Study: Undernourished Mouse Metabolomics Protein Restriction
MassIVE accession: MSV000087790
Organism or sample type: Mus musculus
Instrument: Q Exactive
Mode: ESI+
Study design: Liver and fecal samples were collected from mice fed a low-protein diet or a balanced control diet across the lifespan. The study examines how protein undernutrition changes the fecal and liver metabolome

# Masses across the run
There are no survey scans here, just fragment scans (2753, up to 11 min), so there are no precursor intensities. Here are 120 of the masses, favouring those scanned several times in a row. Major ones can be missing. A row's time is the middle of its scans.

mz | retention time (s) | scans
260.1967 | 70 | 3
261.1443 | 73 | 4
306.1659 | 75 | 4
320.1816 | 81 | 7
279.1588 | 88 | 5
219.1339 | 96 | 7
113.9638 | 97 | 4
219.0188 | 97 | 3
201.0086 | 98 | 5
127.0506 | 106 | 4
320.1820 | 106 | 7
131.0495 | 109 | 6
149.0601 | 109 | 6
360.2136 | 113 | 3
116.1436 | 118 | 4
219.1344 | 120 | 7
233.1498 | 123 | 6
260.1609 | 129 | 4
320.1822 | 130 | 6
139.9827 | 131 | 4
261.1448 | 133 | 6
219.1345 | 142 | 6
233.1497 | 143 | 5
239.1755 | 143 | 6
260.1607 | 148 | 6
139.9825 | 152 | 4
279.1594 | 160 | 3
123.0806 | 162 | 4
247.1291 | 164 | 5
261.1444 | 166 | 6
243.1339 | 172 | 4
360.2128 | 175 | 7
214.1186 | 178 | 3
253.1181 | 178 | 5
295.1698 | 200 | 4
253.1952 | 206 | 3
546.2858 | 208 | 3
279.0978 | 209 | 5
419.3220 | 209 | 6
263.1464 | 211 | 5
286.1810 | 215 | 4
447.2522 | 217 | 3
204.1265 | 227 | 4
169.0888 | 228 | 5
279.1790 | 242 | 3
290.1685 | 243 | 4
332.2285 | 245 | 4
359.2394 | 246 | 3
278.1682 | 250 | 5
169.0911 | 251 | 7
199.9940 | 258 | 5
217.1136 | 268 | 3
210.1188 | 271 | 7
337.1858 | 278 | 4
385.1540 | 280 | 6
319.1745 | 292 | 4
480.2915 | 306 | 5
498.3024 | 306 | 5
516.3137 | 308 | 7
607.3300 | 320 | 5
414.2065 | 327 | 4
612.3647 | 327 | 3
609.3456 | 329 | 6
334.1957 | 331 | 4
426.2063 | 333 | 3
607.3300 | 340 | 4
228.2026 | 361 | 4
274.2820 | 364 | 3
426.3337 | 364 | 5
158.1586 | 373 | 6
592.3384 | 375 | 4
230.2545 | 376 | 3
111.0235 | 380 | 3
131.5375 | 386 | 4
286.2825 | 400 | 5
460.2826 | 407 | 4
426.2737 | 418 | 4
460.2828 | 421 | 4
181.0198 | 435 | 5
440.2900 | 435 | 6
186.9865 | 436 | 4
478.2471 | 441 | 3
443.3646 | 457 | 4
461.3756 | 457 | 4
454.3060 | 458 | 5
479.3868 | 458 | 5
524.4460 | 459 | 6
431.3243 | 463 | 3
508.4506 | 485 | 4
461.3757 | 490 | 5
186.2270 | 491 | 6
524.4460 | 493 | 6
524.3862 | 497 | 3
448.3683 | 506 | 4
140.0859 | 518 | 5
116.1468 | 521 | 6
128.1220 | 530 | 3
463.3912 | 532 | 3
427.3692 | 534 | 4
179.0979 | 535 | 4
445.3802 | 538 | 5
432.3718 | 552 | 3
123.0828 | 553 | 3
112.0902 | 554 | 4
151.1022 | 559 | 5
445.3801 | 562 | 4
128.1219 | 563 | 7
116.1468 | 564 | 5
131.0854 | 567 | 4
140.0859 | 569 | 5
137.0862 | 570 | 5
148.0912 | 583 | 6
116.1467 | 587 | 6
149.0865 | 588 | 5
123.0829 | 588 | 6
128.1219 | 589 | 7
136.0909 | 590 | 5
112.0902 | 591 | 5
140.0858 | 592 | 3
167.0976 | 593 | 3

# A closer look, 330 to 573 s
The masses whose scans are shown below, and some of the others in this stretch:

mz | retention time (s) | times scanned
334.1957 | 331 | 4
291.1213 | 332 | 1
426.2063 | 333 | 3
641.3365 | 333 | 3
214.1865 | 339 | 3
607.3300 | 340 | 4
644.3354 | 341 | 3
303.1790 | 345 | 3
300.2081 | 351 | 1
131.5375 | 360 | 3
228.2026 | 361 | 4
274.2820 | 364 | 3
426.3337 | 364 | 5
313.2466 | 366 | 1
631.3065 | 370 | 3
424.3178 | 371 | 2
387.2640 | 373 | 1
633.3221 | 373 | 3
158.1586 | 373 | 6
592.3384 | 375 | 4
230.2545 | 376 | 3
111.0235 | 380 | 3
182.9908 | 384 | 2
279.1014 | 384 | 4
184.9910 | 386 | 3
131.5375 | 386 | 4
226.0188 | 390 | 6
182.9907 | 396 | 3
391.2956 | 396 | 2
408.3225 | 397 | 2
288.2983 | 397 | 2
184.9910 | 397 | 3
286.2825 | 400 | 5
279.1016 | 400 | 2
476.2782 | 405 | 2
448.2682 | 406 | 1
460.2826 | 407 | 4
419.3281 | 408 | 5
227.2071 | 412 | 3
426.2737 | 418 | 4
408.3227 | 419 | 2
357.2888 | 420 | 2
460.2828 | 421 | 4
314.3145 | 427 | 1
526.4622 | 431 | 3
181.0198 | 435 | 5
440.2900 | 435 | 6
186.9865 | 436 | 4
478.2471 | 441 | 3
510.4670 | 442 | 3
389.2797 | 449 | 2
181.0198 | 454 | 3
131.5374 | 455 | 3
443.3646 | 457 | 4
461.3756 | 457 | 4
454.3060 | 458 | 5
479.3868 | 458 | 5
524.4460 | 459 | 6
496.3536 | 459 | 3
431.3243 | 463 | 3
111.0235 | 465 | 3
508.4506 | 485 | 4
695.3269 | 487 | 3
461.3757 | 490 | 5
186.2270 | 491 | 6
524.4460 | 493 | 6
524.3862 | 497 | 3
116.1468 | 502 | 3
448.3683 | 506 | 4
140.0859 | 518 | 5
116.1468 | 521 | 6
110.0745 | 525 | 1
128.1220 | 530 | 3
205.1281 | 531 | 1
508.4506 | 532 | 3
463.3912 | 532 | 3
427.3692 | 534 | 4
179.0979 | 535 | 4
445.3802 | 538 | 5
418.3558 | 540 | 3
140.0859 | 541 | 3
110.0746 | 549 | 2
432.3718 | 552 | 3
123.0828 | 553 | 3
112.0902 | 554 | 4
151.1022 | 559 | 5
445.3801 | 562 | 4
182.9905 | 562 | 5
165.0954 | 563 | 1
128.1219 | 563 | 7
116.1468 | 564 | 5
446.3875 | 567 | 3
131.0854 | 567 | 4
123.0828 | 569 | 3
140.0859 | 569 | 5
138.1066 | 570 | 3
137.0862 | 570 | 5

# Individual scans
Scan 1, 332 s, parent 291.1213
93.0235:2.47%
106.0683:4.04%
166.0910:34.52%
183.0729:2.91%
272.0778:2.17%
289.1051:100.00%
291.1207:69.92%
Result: Best ion formula, uncertain: C16H19O5+. This scan alone may not settle the call.

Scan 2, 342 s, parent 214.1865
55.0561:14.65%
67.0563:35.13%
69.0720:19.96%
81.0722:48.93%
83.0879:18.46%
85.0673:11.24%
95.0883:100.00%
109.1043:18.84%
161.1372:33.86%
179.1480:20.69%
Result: Neutral losses: H2O + NH3 to 179.1480. Formula: undetermined. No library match.

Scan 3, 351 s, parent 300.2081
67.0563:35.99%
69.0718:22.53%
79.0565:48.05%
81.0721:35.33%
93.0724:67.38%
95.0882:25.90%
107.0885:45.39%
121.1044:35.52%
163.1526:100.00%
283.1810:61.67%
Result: Neutral losses: NH3 to 283.1810. Formula: undetermined. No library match.

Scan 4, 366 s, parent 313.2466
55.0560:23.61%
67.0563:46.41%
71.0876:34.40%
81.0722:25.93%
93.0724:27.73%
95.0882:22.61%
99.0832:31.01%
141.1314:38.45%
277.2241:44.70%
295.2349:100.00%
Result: Neutral losses: H2O to 295.2349, 2 H2O to 277.2241. Formula: undetermined. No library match.

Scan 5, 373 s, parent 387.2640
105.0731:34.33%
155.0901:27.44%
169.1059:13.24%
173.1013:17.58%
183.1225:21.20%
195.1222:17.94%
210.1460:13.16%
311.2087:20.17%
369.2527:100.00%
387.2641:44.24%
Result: Best ion formula, uncertain: C23H35N2O3+. Some main peaks are unassigned, so the spectrum may be mixed.

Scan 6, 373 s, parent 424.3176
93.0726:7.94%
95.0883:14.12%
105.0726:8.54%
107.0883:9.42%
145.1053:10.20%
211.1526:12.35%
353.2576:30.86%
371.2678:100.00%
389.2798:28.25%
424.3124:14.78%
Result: Neutral losses: H2O + NH3 to 389.2798. Candidate ion formulas, none certain: C23H42N3O4+, score 0.09. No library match.

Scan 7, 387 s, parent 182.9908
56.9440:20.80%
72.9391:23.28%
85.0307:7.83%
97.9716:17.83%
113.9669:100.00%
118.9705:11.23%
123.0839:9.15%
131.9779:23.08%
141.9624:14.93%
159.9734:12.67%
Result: Likely inorganic or metal-containing ion.

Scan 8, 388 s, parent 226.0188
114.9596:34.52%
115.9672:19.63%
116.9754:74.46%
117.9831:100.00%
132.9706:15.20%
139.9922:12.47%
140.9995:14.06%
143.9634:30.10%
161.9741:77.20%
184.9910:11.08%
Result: Likely inorganic or metal-containing ion.

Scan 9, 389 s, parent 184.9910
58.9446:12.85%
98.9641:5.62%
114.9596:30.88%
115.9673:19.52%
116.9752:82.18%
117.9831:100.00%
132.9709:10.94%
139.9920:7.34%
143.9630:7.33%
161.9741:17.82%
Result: Likely inorganic or metal-containing ion.

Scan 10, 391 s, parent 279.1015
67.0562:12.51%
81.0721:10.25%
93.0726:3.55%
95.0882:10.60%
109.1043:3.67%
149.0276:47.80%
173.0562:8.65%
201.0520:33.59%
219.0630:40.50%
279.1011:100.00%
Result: Best ion formula, uncertain: C10H19N2O5S+. This spectrum alone may not be enough to confirm it.

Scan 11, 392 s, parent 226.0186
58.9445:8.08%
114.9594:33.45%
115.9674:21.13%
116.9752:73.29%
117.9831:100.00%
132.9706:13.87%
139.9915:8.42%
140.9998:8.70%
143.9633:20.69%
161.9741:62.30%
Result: Likely inorganic or metal-containing ion.

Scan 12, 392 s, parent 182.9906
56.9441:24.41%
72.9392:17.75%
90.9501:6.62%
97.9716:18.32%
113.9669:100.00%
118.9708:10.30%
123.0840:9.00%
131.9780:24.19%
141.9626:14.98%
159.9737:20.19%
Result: Likely inorganic or metal-containing ion.

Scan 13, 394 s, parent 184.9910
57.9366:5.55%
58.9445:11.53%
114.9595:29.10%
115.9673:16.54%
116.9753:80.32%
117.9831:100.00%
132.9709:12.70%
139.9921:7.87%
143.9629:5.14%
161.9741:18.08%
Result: Likely inorganic or metal-containing ion.

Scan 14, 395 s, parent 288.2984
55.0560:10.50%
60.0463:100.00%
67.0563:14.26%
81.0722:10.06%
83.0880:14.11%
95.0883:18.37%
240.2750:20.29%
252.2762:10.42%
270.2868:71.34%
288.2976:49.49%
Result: Neutral losses: H2O to 270.2868, 2 H2O to 252.2762. Formula: undetermined. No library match.

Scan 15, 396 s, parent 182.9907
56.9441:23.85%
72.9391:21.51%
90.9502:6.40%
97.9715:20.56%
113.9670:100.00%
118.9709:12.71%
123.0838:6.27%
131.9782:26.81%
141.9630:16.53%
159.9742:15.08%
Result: Likely inorganic or metal-containing ion.

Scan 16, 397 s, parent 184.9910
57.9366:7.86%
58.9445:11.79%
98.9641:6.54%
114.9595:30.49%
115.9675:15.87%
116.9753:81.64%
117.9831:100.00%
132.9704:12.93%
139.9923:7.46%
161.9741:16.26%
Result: Likely inorganic or metal-containing ion.

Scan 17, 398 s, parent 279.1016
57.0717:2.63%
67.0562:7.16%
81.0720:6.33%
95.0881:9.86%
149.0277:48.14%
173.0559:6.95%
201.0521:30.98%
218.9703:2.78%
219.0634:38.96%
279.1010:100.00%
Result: Best ion formula, uncertain: C10H19N2O5S+. This spectrum alone may not be enough to confirm it.

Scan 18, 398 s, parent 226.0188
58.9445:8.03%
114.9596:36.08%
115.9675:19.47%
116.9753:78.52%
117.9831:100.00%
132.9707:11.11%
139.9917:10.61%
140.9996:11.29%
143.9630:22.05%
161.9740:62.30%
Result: Likely inorganic or metal-containing ion.

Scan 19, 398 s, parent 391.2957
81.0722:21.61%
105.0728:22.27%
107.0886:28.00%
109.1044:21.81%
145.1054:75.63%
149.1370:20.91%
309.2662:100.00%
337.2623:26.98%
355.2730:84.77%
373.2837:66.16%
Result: Neutral losses: H2O to 373.2837, 2 H2O to 355.2730, 3 H2O to 337.2623. Formula: undetermined. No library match.

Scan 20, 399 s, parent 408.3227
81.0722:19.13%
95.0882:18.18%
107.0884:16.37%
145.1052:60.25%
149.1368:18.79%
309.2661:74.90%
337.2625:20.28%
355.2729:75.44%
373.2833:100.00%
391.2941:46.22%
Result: Candidate ion formulas, none certain: C23H42N3O3+, score 0.91. The first would be C23H41N3O3 as [M+H]+. If C23H42N3O3+: assigned ions: 391.2941 C23H39N2O3+, 373.2833 C23H37N2O2+, 355.2729 C23H35N2O+, 337.2625 C23H33N2+. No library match.

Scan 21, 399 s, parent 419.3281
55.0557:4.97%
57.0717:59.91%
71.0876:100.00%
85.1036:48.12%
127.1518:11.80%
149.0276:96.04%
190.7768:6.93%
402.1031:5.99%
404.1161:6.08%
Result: Best ion formula, uncertain: C25H43N2O3+. This scan alone may not settle the call. Some main peaks are unassigned, so the spectrum may be mixed.

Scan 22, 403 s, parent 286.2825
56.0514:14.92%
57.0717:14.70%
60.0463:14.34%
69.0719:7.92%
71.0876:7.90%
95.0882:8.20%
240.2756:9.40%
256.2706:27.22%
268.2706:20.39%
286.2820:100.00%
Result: Best ion formula, uncertain: C18H37O2+. What was isolated is the M+1 isotope of that ion.

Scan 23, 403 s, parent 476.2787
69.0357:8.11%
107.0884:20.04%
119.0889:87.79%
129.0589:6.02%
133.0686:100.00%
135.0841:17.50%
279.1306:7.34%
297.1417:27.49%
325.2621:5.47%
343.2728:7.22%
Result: Candidate ion formulas, none certain: C22H42N3O6S+, score 0.09. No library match.

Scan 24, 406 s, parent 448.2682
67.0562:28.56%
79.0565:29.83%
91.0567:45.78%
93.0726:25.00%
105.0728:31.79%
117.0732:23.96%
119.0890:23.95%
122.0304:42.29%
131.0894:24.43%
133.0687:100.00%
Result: Best ion formula, uncertain: C25H38NO6+. This scan alone may not settle the call. Some main peaks are unassigned, so the spectrum may be mixed.

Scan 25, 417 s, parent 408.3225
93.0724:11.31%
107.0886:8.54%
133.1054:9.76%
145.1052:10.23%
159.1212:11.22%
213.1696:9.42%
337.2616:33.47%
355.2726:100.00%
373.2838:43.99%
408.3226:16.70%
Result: Neutral losses: H2O + NH3 to 373.2838. Candidate ion formulas, none certain: C23H42N3O3+, score 0.08. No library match.

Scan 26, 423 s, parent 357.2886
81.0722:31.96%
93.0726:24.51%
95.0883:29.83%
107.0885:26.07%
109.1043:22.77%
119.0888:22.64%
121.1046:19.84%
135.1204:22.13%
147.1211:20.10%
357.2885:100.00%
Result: Formula: undetermined. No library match.

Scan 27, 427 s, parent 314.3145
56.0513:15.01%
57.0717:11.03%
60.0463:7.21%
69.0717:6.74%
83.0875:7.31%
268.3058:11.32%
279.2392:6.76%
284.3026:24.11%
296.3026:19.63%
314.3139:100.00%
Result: Neutral losses: H2O to 296.3026, CH2O to 284.3026. Formula: undetermined. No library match.

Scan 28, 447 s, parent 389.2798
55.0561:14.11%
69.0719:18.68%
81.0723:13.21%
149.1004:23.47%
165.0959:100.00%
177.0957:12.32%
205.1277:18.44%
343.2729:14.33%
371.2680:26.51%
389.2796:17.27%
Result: Neutral losses: H2O to 371.2680, CH2O2 to 343.2729. Formula: undetermined. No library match.

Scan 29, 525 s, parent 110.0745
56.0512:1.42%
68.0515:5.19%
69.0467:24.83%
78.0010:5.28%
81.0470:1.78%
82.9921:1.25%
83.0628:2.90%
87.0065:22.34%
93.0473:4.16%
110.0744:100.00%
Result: Neutral losses: NH3 to 93.0473, HCN to 83.0628. Formula: undetermined. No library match.

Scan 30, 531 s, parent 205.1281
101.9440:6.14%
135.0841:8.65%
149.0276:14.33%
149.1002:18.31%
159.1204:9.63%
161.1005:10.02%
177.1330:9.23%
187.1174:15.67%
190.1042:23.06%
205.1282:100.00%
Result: Neutral losses: H2O to 187.1174, CO to 177.1330. Formula: undetermined. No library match.

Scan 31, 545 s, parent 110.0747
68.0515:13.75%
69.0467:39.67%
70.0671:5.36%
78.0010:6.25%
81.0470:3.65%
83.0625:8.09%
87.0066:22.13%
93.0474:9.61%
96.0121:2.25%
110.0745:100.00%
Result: Neutral losses: NH3 to 93.0474, HCN to 83.0625. Formula: undetermined. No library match.

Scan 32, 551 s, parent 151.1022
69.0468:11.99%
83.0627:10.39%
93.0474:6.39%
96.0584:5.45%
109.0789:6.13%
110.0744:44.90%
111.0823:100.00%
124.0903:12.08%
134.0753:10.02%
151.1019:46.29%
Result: Neutral losses: NH3 to 134.0753, HCN to 124.0903. Formula: undetermined. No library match.

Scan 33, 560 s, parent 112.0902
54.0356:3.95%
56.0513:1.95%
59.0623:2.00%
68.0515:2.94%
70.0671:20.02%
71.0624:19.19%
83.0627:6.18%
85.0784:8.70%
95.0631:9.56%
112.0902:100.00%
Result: Neutral losses: NH3 to 95.0631, HCN to 85.0784. Formula: undetermined. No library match.

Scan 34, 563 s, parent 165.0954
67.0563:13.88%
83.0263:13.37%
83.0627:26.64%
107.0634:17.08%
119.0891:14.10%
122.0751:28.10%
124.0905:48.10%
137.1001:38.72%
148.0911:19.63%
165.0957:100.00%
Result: Neutral losses: CO to 137.1001, CH2O2 to 119.0891. Formula: undetermined. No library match.

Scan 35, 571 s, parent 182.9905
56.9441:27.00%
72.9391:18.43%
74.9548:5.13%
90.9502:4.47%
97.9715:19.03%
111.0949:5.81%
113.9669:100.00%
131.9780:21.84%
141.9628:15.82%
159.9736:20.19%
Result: Likely inorganic or metal-containing ion.

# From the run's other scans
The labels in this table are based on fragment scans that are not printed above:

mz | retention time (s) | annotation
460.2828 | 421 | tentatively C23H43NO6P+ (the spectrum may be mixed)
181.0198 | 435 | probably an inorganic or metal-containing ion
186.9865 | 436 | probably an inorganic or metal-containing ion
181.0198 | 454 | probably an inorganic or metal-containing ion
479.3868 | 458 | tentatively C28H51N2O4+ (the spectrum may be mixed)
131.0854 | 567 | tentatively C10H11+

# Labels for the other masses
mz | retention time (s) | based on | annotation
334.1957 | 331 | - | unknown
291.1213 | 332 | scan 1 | tentatively C16H19O5+
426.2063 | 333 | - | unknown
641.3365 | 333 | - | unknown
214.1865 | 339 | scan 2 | unknown
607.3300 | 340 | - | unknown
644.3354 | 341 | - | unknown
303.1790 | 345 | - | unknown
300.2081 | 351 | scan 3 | unknown
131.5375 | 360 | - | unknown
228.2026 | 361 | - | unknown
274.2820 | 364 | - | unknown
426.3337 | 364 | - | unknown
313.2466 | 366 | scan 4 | unknown
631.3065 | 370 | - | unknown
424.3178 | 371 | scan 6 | unknown
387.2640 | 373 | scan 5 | tentatively C23H35N2O3+ (the spectrum may be mixed)
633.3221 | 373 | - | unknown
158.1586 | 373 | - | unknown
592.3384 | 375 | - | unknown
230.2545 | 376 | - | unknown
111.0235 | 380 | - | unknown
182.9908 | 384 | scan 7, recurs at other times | probably an inorganic or metal-containing ion (perhaps background, or a peak's tail)
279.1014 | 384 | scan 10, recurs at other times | tentatively C10H19N2O5S+ (perhaps background, or a peak's tail)
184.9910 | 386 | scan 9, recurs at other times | probably an inorganic or metal-containing ion (perhaps background, or a peak's tail)
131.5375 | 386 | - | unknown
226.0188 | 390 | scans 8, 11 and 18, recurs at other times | probably an inorganic or metal-containing ion (perhaps background, or a peak's tail)
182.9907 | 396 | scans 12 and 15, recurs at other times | probably an inorganic or metal-containing ion (perhaps background, or a peak's tail)
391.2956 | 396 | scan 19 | unknown
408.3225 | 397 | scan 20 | unknown
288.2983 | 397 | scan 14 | unknown
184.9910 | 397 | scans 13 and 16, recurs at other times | probably an inorganic or metal-containing ion (perhaps background, or a peak's tail)
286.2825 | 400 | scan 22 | perhaps an isotope peak of C18H37O2+
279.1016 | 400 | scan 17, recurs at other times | tentatively C10H19N2O5S+ (perhaps background, or a peak's tail)
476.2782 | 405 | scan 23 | unknown
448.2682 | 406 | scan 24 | tentatively C25H38NO6+ (the spectrum may be mixed)
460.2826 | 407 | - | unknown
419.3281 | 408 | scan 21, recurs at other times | tentatively C25H43N2O3+ (the spectrum may be mixed) (perhaps background, or a peak's tail)
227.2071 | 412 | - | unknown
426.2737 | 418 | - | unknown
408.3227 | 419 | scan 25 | unknown
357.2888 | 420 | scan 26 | unknown
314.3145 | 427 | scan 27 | unknown
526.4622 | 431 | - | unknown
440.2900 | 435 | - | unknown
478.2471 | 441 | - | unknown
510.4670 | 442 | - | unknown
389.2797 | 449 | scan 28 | unknown
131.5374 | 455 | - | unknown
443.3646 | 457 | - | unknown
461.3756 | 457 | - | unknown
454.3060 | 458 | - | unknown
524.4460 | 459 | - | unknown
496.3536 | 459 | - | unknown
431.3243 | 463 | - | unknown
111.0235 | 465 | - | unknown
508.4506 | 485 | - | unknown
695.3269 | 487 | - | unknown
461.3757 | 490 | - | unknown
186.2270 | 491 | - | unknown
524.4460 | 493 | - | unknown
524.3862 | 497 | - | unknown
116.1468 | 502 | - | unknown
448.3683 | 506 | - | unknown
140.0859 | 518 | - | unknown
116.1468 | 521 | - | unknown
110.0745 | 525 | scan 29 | unknown
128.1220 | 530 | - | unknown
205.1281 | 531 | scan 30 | unknown
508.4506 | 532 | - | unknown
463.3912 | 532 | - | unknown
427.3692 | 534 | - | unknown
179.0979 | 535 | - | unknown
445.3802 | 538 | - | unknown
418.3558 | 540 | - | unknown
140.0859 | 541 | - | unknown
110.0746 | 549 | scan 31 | unknown
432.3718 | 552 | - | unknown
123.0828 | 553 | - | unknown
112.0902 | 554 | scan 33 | unknown
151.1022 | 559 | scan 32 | unknown
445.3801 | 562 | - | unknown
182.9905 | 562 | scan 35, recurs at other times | probably an inorganic or metal-containing ion (perhaps background, or a peak's tail)
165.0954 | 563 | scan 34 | unknown
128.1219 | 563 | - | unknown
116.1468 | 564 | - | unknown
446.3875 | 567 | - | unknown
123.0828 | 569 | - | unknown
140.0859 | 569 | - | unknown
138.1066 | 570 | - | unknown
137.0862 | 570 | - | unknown